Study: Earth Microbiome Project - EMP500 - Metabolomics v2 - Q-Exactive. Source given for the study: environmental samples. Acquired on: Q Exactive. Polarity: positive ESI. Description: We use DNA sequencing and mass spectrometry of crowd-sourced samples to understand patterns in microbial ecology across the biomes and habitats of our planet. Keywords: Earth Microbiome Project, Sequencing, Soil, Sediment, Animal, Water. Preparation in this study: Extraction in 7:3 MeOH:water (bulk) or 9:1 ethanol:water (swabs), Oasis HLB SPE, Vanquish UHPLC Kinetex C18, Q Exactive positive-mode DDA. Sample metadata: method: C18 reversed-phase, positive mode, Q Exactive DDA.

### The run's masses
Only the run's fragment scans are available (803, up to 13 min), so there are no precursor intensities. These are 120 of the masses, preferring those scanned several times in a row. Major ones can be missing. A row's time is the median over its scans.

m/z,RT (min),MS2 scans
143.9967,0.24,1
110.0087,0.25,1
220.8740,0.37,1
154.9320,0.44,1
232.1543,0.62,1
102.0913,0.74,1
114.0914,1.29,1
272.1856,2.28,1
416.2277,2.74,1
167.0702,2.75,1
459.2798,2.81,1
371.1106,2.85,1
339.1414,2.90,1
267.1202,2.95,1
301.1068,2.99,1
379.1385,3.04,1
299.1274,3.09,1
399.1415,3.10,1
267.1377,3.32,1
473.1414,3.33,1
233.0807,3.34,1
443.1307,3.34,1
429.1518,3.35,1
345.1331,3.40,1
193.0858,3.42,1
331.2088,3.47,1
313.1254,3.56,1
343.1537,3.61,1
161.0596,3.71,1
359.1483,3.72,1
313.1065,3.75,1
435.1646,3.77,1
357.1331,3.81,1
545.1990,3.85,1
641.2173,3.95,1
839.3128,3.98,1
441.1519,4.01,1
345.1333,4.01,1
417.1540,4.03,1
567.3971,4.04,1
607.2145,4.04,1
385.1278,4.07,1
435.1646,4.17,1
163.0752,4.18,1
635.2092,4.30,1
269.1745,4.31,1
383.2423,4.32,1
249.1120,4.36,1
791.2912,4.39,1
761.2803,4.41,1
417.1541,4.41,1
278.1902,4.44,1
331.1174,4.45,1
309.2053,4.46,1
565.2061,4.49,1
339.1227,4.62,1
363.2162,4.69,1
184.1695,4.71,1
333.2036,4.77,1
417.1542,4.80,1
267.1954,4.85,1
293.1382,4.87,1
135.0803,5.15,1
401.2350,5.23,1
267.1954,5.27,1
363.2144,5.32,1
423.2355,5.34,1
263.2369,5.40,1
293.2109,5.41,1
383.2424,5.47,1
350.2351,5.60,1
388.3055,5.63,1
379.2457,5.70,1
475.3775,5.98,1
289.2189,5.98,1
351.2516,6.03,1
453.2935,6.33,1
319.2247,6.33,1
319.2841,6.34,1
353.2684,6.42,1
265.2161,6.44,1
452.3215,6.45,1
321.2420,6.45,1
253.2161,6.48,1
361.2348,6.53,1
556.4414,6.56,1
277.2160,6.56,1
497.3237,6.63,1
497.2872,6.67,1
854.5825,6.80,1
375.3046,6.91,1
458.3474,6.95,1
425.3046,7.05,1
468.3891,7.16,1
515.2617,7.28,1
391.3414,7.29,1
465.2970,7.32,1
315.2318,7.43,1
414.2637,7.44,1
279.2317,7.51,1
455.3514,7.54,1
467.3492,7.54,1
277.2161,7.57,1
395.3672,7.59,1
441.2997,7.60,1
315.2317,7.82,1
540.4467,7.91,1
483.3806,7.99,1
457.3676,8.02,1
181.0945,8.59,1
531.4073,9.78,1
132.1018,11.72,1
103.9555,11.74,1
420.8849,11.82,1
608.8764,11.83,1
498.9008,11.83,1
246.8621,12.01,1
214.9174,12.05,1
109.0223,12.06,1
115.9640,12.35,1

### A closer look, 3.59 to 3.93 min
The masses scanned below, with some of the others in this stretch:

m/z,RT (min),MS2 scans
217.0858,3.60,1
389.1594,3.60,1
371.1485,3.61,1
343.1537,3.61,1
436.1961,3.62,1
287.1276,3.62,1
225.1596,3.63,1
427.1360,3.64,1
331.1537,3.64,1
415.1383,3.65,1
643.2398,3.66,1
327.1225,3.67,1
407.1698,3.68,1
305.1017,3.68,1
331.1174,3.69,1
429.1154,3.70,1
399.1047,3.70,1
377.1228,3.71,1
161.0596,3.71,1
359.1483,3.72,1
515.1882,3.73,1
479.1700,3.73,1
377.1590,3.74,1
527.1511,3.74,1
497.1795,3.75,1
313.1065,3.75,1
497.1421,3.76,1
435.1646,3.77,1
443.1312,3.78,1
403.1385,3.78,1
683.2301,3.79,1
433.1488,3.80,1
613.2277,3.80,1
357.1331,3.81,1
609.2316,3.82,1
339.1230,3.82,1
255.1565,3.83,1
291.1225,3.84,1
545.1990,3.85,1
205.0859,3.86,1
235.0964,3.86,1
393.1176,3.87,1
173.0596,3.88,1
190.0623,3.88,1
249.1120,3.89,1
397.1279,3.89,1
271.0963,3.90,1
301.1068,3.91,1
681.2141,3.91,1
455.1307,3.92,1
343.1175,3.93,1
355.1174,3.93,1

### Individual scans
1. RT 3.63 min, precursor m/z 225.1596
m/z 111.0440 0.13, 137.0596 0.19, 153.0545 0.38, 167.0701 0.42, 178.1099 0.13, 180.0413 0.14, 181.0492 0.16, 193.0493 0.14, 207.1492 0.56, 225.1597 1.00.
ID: Tentative composition C12H21N2O2+.

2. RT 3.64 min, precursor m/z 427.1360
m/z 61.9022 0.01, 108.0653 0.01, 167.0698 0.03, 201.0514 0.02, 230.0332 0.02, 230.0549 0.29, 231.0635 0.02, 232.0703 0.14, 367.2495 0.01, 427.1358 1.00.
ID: C21H24NaO8+; most likely C21H24O8 as [M+Na]+. No structure assigned.
Chance of each structure for C21H24O8 [M+Na]+:
- armaosigenin, COc1cc(C(O)C(CO)Oc2c(OC)cc(C=CC=O)cc2OC)ccc1O (0.21)
- COC(=O)C=Cc1ccc(OC(CO)C(O)c2ccc(O)c(OC)c2)c(OC)c1 (0.03)
- something else (0.76)
Assigned peaks:
- 167.0698 C9H11O3+
- 201.0514 C10H10NaO3+
- 230.0549 C11H11NaO4+•
- 231.0635 C11H12NaO4+
- 232.0703 C11H13NaO4+•
- 427.1358 precursor

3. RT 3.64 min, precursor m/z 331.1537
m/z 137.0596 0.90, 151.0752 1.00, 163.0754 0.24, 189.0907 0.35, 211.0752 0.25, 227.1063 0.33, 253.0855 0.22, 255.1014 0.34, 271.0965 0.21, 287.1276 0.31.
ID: Ion formula C19H23O5+; adduct and structure open.
Assigned peaks:
- 137.0596 C8H9O2+
- 151.0752 C9H11O2+
- 163.0754 C10H11O2+
- 189.0907 C12H13O2+
- 211.0752 C14H11O2+
- 227.1063 C15H15O2+
- 253.0855 C16H13O3+
- 255.1014 C16H15O3+ (loss of C3H8O2)
- 271.0965 C16H15O4+ (loss of C3H8O)
- 287.1276 C17H19O4+ (loss of C2H4O)

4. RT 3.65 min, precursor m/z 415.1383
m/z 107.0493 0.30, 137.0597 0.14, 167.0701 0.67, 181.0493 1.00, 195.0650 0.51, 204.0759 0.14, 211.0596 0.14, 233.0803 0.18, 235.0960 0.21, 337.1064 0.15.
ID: Ion formula C22H23O8+; adduct and structure open.
Assigned peaks:
- 107.0493 C7H7O+
- 137.0597 C8H9O2+
- 167.0701 C9H11O3+
- 181.0493 C9H9O4+
- 195.0650 C10H11O4+
- 211.0596 C10H11O5+
- 233.0803 C13H13O4+
- 235.0960 C13H15O4+
- 337.1064 C20H17O5+ (loss of C2H6O3)

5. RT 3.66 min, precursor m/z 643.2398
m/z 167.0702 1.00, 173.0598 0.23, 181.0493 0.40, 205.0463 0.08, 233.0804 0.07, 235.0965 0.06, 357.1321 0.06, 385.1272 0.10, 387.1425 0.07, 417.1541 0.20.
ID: Ion formula C33H39O13+; adduct and structure open. Likely class: Furanoid lignans.
Assigned peaks:
- 167.0702 C9H11O3+
- 173.0598 C11H9O2+
- 181.0493 C9H9O4+
- 233.0804 C13H13O4+
- 235.0965 C13H15O4+
- 357.1321 C20H21O6+
- 385.1272 C21H21O7+
- 387.1425 C21H23O7+
- 417.1541 C22H25O8+

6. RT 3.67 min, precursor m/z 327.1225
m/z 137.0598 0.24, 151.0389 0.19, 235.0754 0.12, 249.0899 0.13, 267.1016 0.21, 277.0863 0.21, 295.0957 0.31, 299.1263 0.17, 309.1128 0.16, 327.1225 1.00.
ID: Ion formula C19H19O5+; adduct and structure open.
Assigned peaks:
- 137.0598 C8H9O2+
- 151.0389 C8H7O3+
- 235.0754 C16H11O2+ (loss of C3H8O3)
- 249.0899 C17H13O2+ (loss of C2H6O3)
- 267.1016 C17H15O3+ (loss of C2H4O2)
- 277.0863 C18H13O3+
- 295.0957 C18H15O4+ (loss of CH4O)
- 309.1128 C19H17O4+ (loss of H2O)
- 327.1225 precursor

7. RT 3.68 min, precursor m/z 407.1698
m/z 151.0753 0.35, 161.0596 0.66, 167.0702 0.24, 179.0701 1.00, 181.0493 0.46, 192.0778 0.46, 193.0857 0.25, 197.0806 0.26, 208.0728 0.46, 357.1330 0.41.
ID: C21H27O8+; most likely C21H26O8 as [M+H]+. No structure assigned.
Chance of each structure for C21H26O8 [M+H]+:
- COc1cc(C(O)C(CO)Oc2c(OC)cc(C=CCO)cc2OC)ccc1O (0.06)
- COc1cc(C2Oc3cc(CCCO)cc(OC)c3OC2CO)cc(OC)c1O (in silico) (0.05)
- something else (0.89)
Assigned peaks:
- 151.0753 C9H11O2+
- 161.0596 C10H9O2+
- 167.0702 C9H11O3+
- 179.0701 C10H11O3+
- 181.0493 C9H9O4+
- 192.0778 C11H12O3+•
- 193.0857 C11H13O3+
- 197.0806 C10H13O4+
- 208.0728 C11H12O4+•
- 357.1330 C20H21O6+

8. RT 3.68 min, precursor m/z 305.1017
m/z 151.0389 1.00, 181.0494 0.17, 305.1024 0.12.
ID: C16H17O6+; most likely C16H16O6 as [M+H]+. No structure assigned.
Chance of each structure for C16H16O6 [M+H]+:
- 2-[(3-hydroxy-4-methoxyphenyl)carbonyl]-3,5-dimethoxyphenol, COc1cc(O)c(C(=O)c2ccc(OC)c(O)c2)c(OC)c1 (0.24)
- 4',6-dihydroxy-2,3',4-trimethoxybenzophenone, COc1cc(O)c(C(=O)c2ccc(O)c(OC)c2)c(OC)c1 (0.09)
- CCOC(=O)c1coc(CC(=O)c2c(C)cc(O)cc2O)c1 (0.05)
- COc1ccc(C(=O)C=CC2C(O)=CC(O)=CC2O)cc1O (0.05)
- CCOC(=O)c1ccc(CC(=O)c2c(C)cc(O)cc2O)o1 (0.04)
- something else (0.53)
Assigned peaks:
- 151.0389 C8H7O3+
- 181.0494 C9H9O4+
- 305.1024 precursor

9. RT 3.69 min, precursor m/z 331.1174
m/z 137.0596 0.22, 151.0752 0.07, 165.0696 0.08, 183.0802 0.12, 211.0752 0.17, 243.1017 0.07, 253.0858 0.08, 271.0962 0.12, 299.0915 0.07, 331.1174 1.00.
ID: C18H19O6+; most likely C18H18O6 as [M+H]+. No structure assigned.
Assigned peaks:
- 137.0596 C8H9O2+
- 151.0752 C9H11O2+
- 165.0696 C13H9+
- 183.0802 C13H11O+
- 211.0752 C14H11O2+
- 243.1017 C15H15O3+ (loss of C3H4O3)
- 253.0858 C16H13O3+ (loss of C2H6O3)
- 271.0962 C16H15O4+ (loss of C2H4O2)
- 299.0915 C17H15O5+ (loss of CH4O)
- 331.1174 precursor

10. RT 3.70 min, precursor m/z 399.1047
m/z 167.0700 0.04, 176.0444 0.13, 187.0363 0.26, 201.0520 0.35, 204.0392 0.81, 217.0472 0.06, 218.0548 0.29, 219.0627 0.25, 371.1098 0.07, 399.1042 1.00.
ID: C19H20NaO8+; most likely C19H20O8 as [M+Na]+. No structure assigned.
Chance of each structure for C19H20O8 [M+Na]+:
- COc1cc(C(=O)C(CO)Oc2c(OC)cc(C=O)cc2OC)ccc1O (in silico) (0.09)
- COc1cc(C(=O)COc2c(OC)cc(C=O)cc2OC)cc(OC)c1O (in silico) (0.08)
- COC1=CC(=O)C(CCCCCC2=C(O)C(=O)C(OC)=CC2=O)=C(O)C1=O (0.03)
- something else (0.80)
Assigned peaks:
- 167.0700 C9H11O3+
- 176.0444 C8H9NaO3+•
- 187.0363 C9H8NaO3+
- 201.0520 C10H10NaO3+
- 204.0392 C9H9NaO4+•
- 217.0472 C10H10NaO4+
- 218.0548 C10H11NaO4+•
- 219.0627 C10H12NaO4+
- 371.1098 C18H20NaO7+ (loss of CO)
- 399.1042 precursor

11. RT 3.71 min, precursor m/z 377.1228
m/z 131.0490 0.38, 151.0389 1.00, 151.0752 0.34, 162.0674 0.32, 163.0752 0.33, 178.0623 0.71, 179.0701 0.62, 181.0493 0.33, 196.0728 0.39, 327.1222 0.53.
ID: Elutes with scan 10, and the two masses fit one molecule, C19H20O8, as [M+Na]+ there and [M+H]+ here. That would make the ion C19H21O8+.
Assigned peaks:
- 131.0490 C9H7O+
- 151.0389 C8H7O3+
- 151.0752 C9H11O2+
- 162.0674 C10H10O2+•
- 163.0752 C10H11O2+
- 178.0623 C10H10O3+•
- 179.0701 C10H11O3+
- 181.0493 C9H9O4+
- 196.0728 C10H12O4+•

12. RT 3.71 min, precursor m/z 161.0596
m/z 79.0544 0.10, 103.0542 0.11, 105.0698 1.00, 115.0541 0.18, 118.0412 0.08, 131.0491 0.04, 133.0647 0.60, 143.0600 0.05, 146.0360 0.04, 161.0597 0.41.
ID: Ion formula C10H9O2+; adduct and structure open.
Assigned peaks:
- 79.0544 C6H7+ (loss of C4H2O2)
- 103.0542 C8H7+ (loss of C2H2O2)
- 105.0698 C8H9+ (loss of C2O2)
- 115.0541 C9H7+ (loss of CH2O2)
- 133.0647 C9H9O+ (loss of CO)
- 161.0597 precursor

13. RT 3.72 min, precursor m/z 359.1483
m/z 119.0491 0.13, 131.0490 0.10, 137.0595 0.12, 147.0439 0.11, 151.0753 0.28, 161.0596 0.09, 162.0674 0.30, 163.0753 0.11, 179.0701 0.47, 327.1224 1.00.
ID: Ion formula C20H23O6+; adduct and structure open.
Assigned peaks:
- 119.0491 C8H7O+
- 131.0490 C9H7O+
- 137.0595 C8H9O2+
- 147.0439 C9H7O2+
- 151.0753 C9H11O2+
- 161.0596 C10H9O2+
- 162.0674 C10H10O2+•
- 163.0753 C10H11O2+
- 179.0701 C10H11O3+
- 327.1224 C19H19O5+ (loss of CH4O)

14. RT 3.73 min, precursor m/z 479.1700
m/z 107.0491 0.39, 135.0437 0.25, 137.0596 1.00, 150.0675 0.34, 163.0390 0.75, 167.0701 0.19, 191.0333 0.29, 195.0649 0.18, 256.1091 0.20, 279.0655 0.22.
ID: Tentative composition C27H27O8+.
Assigned peaks:
- 107.0491 C7H7O+
- 135.0437 C8H7O2+
- 137.0596 C8H9O2+
- 150.0675 C9H10O2+•
- 163.0390 C9H7O3+
- 167.0701 C9H11O3+
- 191.0333 C10H7O4+
- 195.0649 C10H11O4+
- 256.1091 C16H16O3+•
- 279.0655 C17H11O4+

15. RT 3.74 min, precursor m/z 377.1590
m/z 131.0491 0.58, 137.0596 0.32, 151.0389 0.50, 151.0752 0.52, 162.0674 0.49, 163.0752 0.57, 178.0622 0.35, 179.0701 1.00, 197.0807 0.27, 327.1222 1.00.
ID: Ion formula C20H25O7+; adduct and structure open.
Assigned peaks:
- 131.0491 C9H7O+
- 137.0596 C8H9O2+
- 151.0389 C8H7O3+
- 151.0752 C9H11O2+
- 162.0674 C10H10O2+•
- 163.0752 C10H11O2+
- 178.0622 C10H10O3+•
- 179.0701 C10H11O3+
- 197.0807 C10H13O4+
- 327.1222 C19H19O5+

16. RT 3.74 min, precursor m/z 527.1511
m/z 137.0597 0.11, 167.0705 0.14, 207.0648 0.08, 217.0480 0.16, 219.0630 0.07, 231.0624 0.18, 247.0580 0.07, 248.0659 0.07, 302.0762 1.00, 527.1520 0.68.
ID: Tentative composition C25H28NaO11+.
Assigned peaks:
- 137.0597 C8H9O2+
- 167.0705 C9H11O3+
- 207.0648 C11H11O4+
- 217.0480 C10H10NaO4+
- 219.0630 C10H12NaO4+
- 231.0624 C11H12NaO4+
- 247.0580 C11H12NaO5+
- 302.0762 C14H15NaO6+•
- 527.1520 precursor

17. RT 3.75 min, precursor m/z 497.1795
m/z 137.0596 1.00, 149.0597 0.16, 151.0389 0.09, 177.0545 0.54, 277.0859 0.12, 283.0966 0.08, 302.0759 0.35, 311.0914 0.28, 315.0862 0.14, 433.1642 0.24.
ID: C27H29O9+; most likely C27H28O9 as [M+H]+. No structure assigned.
Assigned peaks:
- 137.0596 C8H9O2+
- 149.0597 C9H9O2+
- 151.0389 C8H7O3+
- 177.0545 C10H9O3+
- 277.0859 C18H13O3+
- 283.0966 C17H15O4+
- 311.0914 C18H15O5+
- 315.0862 C17H15O6+
- 433.1642 C26H25O6+ (loss of CH2O2 + H2O)

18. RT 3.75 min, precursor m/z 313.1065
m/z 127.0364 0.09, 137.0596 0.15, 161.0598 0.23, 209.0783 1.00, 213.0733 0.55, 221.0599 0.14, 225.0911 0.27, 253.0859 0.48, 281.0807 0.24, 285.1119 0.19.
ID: Tentative composition C18H17O5+. This ion alone may not settle the call.
Assigned peaks:
- 137.0596 C8H9O2+
- 161.0598 C10H9O2+
- 221.0599 C15H9O2+ (loss of C3H8O3)
- 225.0911 C15H13O2+ (loss of C3H4O3)
- 253.0859 C16H13O3+ (loss of C2H4O2)
- 281.0807 C17H13O4+ (loss of CH4O)
- 285.1119 C17H17O4+ (loss of CO)

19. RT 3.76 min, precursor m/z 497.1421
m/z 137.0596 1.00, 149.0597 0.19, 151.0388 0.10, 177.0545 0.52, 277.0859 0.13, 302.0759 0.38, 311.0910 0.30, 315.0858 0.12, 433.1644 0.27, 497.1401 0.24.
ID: Small ions: 137.0596 C8H9O2+. Formula: undetermined. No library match.

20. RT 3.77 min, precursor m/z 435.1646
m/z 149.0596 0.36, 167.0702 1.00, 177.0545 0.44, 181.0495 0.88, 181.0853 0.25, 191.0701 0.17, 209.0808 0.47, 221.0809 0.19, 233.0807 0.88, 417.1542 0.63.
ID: [M+H]+ of C22H26O9; a weak lead is Ciwujiatone, COc1cc(C(=O)C2COC(c3cc(OC)c(O)c(OC)c3)C2CO)cc(OC)c1O or something close to it.
Chance of each structure for C22H26O9 [M+H]+:
- Ciwujiatone, COc1cc(C(=O)C2COC(c3cc(OC)c(O)c(OC)c3)C2CO)cc(OC)c1O (0.39)
- something else (0.61)
Assigned peaks:
- 149.0596 C9H9O2+
- 167.0702 C9H11O3+
- 177.0545 C10H9O3+
- 181.0495 C9H9O4+
- 181.0853 C10H13O3+
- 191.0701 C11H11O3+
- 209.0808 C11H13O4+
- 221.0809 C12H13O4+
- 233.0807 C13H13O4+
- 417.1542 C22H25O8+ (loss of H2O)

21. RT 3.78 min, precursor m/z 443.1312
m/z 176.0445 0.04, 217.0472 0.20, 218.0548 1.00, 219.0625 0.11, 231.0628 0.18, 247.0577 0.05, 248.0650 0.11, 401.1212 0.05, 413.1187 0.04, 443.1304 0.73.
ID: C21H24NaO9+; most likely C21H24O9 as [M+Na]+. No structure assigned.
Assigned peaks:
- 217.0472 C10H10NaO4+
- 218.0548 C10H11NaO4+•
- 219.0625 C10H12NaO4+
- 231.0628 C11H12NaO4+
- 247.0577 C11H12NaO5+
- 248.0650 C11H13NaO5+•
- 401.1212 C19H22NaO8+ (loss of C2H2O)
- 443.1304 precursor

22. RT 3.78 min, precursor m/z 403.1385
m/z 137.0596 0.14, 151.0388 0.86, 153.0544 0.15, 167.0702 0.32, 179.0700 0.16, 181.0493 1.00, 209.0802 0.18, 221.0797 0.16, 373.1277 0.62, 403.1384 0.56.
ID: Ion formula C21H23O8+; adduct and structure open.
Assigned peaks:
- 137.0596 C8H9O2+
- 151.0388 C8H7O3+
- 153.0544 C8H9O3+
- 167.0702 C9H11O3+
- 179.0700 C10H11O3+
- 181.0493 C9H9O4+
- 209.0802 C11H13O4+
- 373.1277 C20H21O7+ (loss of CH2O)
- 403.1384 precursor

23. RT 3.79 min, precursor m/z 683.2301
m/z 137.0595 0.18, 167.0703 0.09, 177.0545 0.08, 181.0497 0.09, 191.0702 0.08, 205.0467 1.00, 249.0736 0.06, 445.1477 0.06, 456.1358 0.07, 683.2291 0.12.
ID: Small ions: 167.0703 C9H11O3+, 137.0595 C8H9O2+. Formula: undetermined. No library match.

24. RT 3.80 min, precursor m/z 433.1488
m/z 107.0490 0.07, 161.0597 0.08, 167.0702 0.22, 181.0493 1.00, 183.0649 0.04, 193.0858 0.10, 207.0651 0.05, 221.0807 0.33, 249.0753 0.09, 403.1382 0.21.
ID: Ion formula C22H25O9+; adduct and structure open.
Assigned peaks:
- 107.0490 C7H7O+
- 161.0597 C10H9O2+
- 167.0702 C9H11O3+
- 181.0493 C9H9O4+
- 193.0858 C11H13O3+
- 207.0651 C11H11O4+
- 221.0807 C12H13O4+
- 249.0753 C13H13O5+
- 403.1382 C21H23O8+ (loss of CH2O)

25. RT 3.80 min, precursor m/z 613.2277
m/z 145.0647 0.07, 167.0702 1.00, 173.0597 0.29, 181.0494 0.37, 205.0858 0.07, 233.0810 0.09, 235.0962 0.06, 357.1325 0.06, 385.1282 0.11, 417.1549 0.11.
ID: Tentative composition C32H37O12+. Likely class: Furanoid lignans.
Assigned peaks:
- 145.0647 C10H9O+
- 167.0702 C9H11O3+
- 173.0597 C11H9O2+
- 181.0494 C9H9O4+
- 205.0858 C12H13O3+
- 233.0810 C13H13O4+
- 235.0962 C13H15O4+
- 357.1325 C20H21O6+
- 385.1282 C21H21O7+
- 417.1549 C22H25O8+

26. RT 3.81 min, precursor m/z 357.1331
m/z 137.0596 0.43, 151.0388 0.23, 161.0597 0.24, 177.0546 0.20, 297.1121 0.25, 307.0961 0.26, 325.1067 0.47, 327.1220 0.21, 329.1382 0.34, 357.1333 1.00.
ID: Ion formula C20H21O6+; adduct and structure open.
Assigned peaks:
- 137.0596 C8H9O2+
- 151.0388 C8H7O3+
- 161.0597 C10H9O2+
- 177.0546 C10H9O3+
- 297.1121 C18H17O4+ (loss of C2H4O2)
- 307.0961 C19H15O4+
- 325.1067 C19H17O5+ (loss of CH4O)
- 327.1220 C19H19O5+ (loss of CH2O)
- 329.1382 C19H21O5+ (loss of CO)
- 357.1333 precursor

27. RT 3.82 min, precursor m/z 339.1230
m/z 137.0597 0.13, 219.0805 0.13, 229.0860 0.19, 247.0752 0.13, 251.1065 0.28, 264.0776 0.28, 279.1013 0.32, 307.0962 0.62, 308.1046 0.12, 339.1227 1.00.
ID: Ion formula C20H19O5+; adduct and structure open.
Assigned peaks:
- 137.0597 C8H9O2+
- 219.0805 C16H11O+
- 229.0860 C14H13O3+
- 247.0752 C17H11O2+ (loss of C3H8O3)
- 251.1065 C17H15O2+ (loss of C3H4O3)
- 264.0776 C17H12O3+•
- 279.1013 C18H15O3+ (loss of C2H4O2)
- 307.0962 C19H15O4+ (loss of CH4O)
- 308.1046 C19H16O4+•
- 339.1227 precursor

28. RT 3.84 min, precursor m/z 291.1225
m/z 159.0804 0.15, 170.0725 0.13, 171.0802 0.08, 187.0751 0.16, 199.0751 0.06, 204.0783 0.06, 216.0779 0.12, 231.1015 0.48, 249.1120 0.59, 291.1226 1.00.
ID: Ion formula C16H19O5+; adduct and structure open.
Chance of each structure for C16H18O5 [M+H]+:
- C=C(COC(C)=O)C1Cc2cc(C(C)=O)c(OC)cc2O1 (0.07)
- COc1c(OC)c(OC(C)=O)c2cc(C)c(C)cc2c1O (0.04)
- C=C(COC(C)=O)C1Cc2cc(OC)c(C(C)=O)cc2O1 (0.03)
- something else (0.86)
Assigned peaks:
- 159.0804 C11H11O+
- 170.0725 C12H10O+•
- 171.0802 C12H11O+
- 187.0751 C12H11O2+
- 199.0751 C13H11O2+ (loss of C3H8O3)
- 204.0783 C12H12O3+•
- 216.0779 C13H12O3+•
- 231.1015 C14H15O3+ (loss of C2H4O2)
- 249.1120 C14H17O4+ (loss of C2H2O)
- 291.1226 precursor

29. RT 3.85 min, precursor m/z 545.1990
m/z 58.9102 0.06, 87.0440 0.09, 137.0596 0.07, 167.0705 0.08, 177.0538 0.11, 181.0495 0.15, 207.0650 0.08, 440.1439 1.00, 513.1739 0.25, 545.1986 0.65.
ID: Tentative composition C26H34NaO11+.
Assigned peaks:
- 87.0440 C4H7O2+
- 137.0596 C8H9O2+
- 167.0705 C9H11O3+
- 177.0538 C10H9O3+
- 181.0495 C9H9O4+
- 207.0650 C11H11O4+
- 440.1439 C22H25NaO8+•
- 513.1739 C25H30NaO10+ (loss of CH4O)
- 545.1986 precursor

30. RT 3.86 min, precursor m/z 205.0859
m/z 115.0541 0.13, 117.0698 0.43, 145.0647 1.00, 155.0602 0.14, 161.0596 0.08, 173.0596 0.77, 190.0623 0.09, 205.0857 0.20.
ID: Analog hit: Sinapyl alcohol | COc1cc(C=CCO)cc(OC)c1O | [M+H-H2O]+ | delta +12.0000 | +C. That gives C12H13O3+. The link is tentative.
Assigned peaks:
- 115.0541 C9H7+ (loss of C3H6O3)
- 117.0698 C9H9+ (loss of C3H4O3)
- 145.0647 C10H9O+ (loss of C2H4O2)
- 161.0596 C10H9O2+ (loss of C2H4O)
- 173.0596 C11H9O2+ (loss of CH4O)
- 205.0857 precursor

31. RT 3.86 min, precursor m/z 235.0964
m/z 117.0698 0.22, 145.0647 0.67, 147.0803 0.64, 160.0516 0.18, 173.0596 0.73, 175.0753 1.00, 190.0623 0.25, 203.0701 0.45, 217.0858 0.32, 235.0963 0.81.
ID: C13H15O4+; most likely C13H14O4 as [M+H]+. No structure assigned.
Assigned peaks:
- 117.0698 C9H9+
- 145.0647 C10H9O+ (loss of C3H6O3)
- 147.0803 C10H11O+ (loss of C3H4O3)
- 160.0516 C10H8O2+•
- 173.0596 C11H9O2+ (loss of C2H6O2)
- 175.0753 C11H11O2+ (loss of C2H4O2)
- 190.0623 C11H10O3+•
- 203.0701 C12H11O3+ (loss of CH4O)
- 217.0858 C13H13O3+ (loss of H2O)
- 235.0963 precursor

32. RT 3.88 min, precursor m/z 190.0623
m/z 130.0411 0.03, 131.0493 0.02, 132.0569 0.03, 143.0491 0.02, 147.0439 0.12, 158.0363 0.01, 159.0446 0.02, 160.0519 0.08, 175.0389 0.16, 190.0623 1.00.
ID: Likely calcium adduct ion: CaC5H14N2O3+.

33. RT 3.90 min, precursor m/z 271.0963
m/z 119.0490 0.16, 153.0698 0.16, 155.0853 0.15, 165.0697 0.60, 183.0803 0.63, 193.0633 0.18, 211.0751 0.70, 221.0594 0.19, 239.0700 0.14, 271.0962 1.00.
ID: [M+H]+ of C16H14O4; a weak lead is COc1cc(C=Cc2ccc(O)c(C=O)c2)ccc1O or something close to it.
Chance of each structure for C16H14O4 [M+H]+:
- COc1cc(C=Cc2ccc(O)c(C=O)c2)ccc1O (0.12)
- COc1cc(C=Cc2ccc(O)cc2)cc(C=O)c1O (in silico) (0.05)
- something else (0.83)
Assigned peaks:
- 119.0490 C8H7O+
- 153.0698 C12H9+
- 155.0853 C12H11+
- 165.0697 C13H9+
- 183.0803 C13H11O+ (loss of C3H4O3)
- 211.0751 C14H11O2+ (loss of C2H4O2)
- 221.0594 C15H9O2+
- 239.0700 C15H11O3+ (loss of CH4O)
- 271.0962 precursor

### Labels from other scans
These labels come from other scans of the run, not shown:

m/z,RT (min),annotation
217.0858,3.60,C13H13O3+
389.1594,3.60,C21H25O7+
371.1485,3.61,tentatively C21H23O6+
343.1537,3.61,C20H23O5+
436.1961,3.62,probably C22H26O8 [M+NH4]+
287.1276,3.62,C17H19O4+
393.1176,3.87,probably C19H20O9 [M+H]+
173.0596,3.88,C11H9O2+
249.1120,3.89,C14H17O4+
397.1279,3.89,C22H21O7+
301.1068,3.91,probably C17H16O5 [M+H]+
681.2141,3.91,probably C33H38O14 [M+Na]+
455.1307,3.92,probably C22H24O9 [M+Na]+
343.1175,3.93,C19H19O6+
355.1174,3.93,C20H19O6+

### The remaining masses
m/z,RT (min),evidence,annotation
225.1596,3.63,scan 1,tentatively C12H21N2O2+
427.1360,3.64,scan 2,probably C21H24O8 [M+Na]+
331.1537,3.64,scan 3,C19H23O5+
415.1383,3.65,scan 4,C22H23O8+
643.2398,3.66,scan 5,C33H39O13+
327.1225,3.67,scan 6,C19H19O5+
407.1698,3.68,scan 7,probably C21H26O8 [M+H]+
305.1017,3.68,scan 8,probably C16H16O6 [M+H]+
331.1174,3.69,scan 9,probably C18H18O6 [M+H]+
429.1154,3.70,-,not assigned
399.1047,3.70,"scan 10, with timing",probably [M+Na]+ of the molecule that gives 377.1228 (C19H20O8)
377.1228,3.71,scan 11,probably C19H20O8 [M+H]+
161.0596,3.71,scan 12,C10H9O2+
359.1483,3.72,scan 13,C20H23O6+
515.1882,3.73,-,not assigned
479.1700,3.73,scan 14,tentatively C27H27O8+
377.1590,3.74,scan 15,C20H25O7+
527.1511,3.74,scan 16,tentatively C25H28NaO11+
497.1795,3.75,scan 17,probably C27H28O9 [M+H]+
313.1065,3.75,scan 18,tentatively C18H17O5+
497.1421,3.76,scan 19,not assigned
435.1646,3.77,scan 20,"tentatively Ciwujiatone or an isomer, C22H26O9 [M+H]+"
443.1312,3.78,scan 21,probably C21H24O9 [M+Na]+
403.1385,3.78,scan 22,C21H23O8+
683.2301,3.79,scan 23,not assigned
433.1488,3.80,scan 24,C22H25O9+
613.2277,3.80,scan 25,tentatively C32H37O12+
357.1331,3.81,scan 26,C20H21O6+
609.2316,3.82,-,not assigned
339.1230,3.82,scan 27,C20H19O5+
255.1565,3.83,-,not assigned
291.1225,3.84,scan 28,C16H19O5+
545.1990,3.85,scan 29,tentatively C26H34NaO11+
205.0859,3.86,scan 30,C12H13O3+
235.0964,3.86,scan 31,probably C13H14O4 [M+H]+
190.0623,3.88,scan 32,probably a calcium adduct ion
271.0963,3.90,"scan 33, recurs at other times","tentatively COc1cc(C=Cc2ccc(O)c(C=O)c2)ccc1O or an isomer, C16H14O4 [M+H]+ (perhaps background, or a peak's tail)"

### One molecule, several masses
- At 3.71 min, 2 masses probably come from one molecule, C19H20O8: 377.1228 [M+H]+ and 399.1047 [M+Na]+.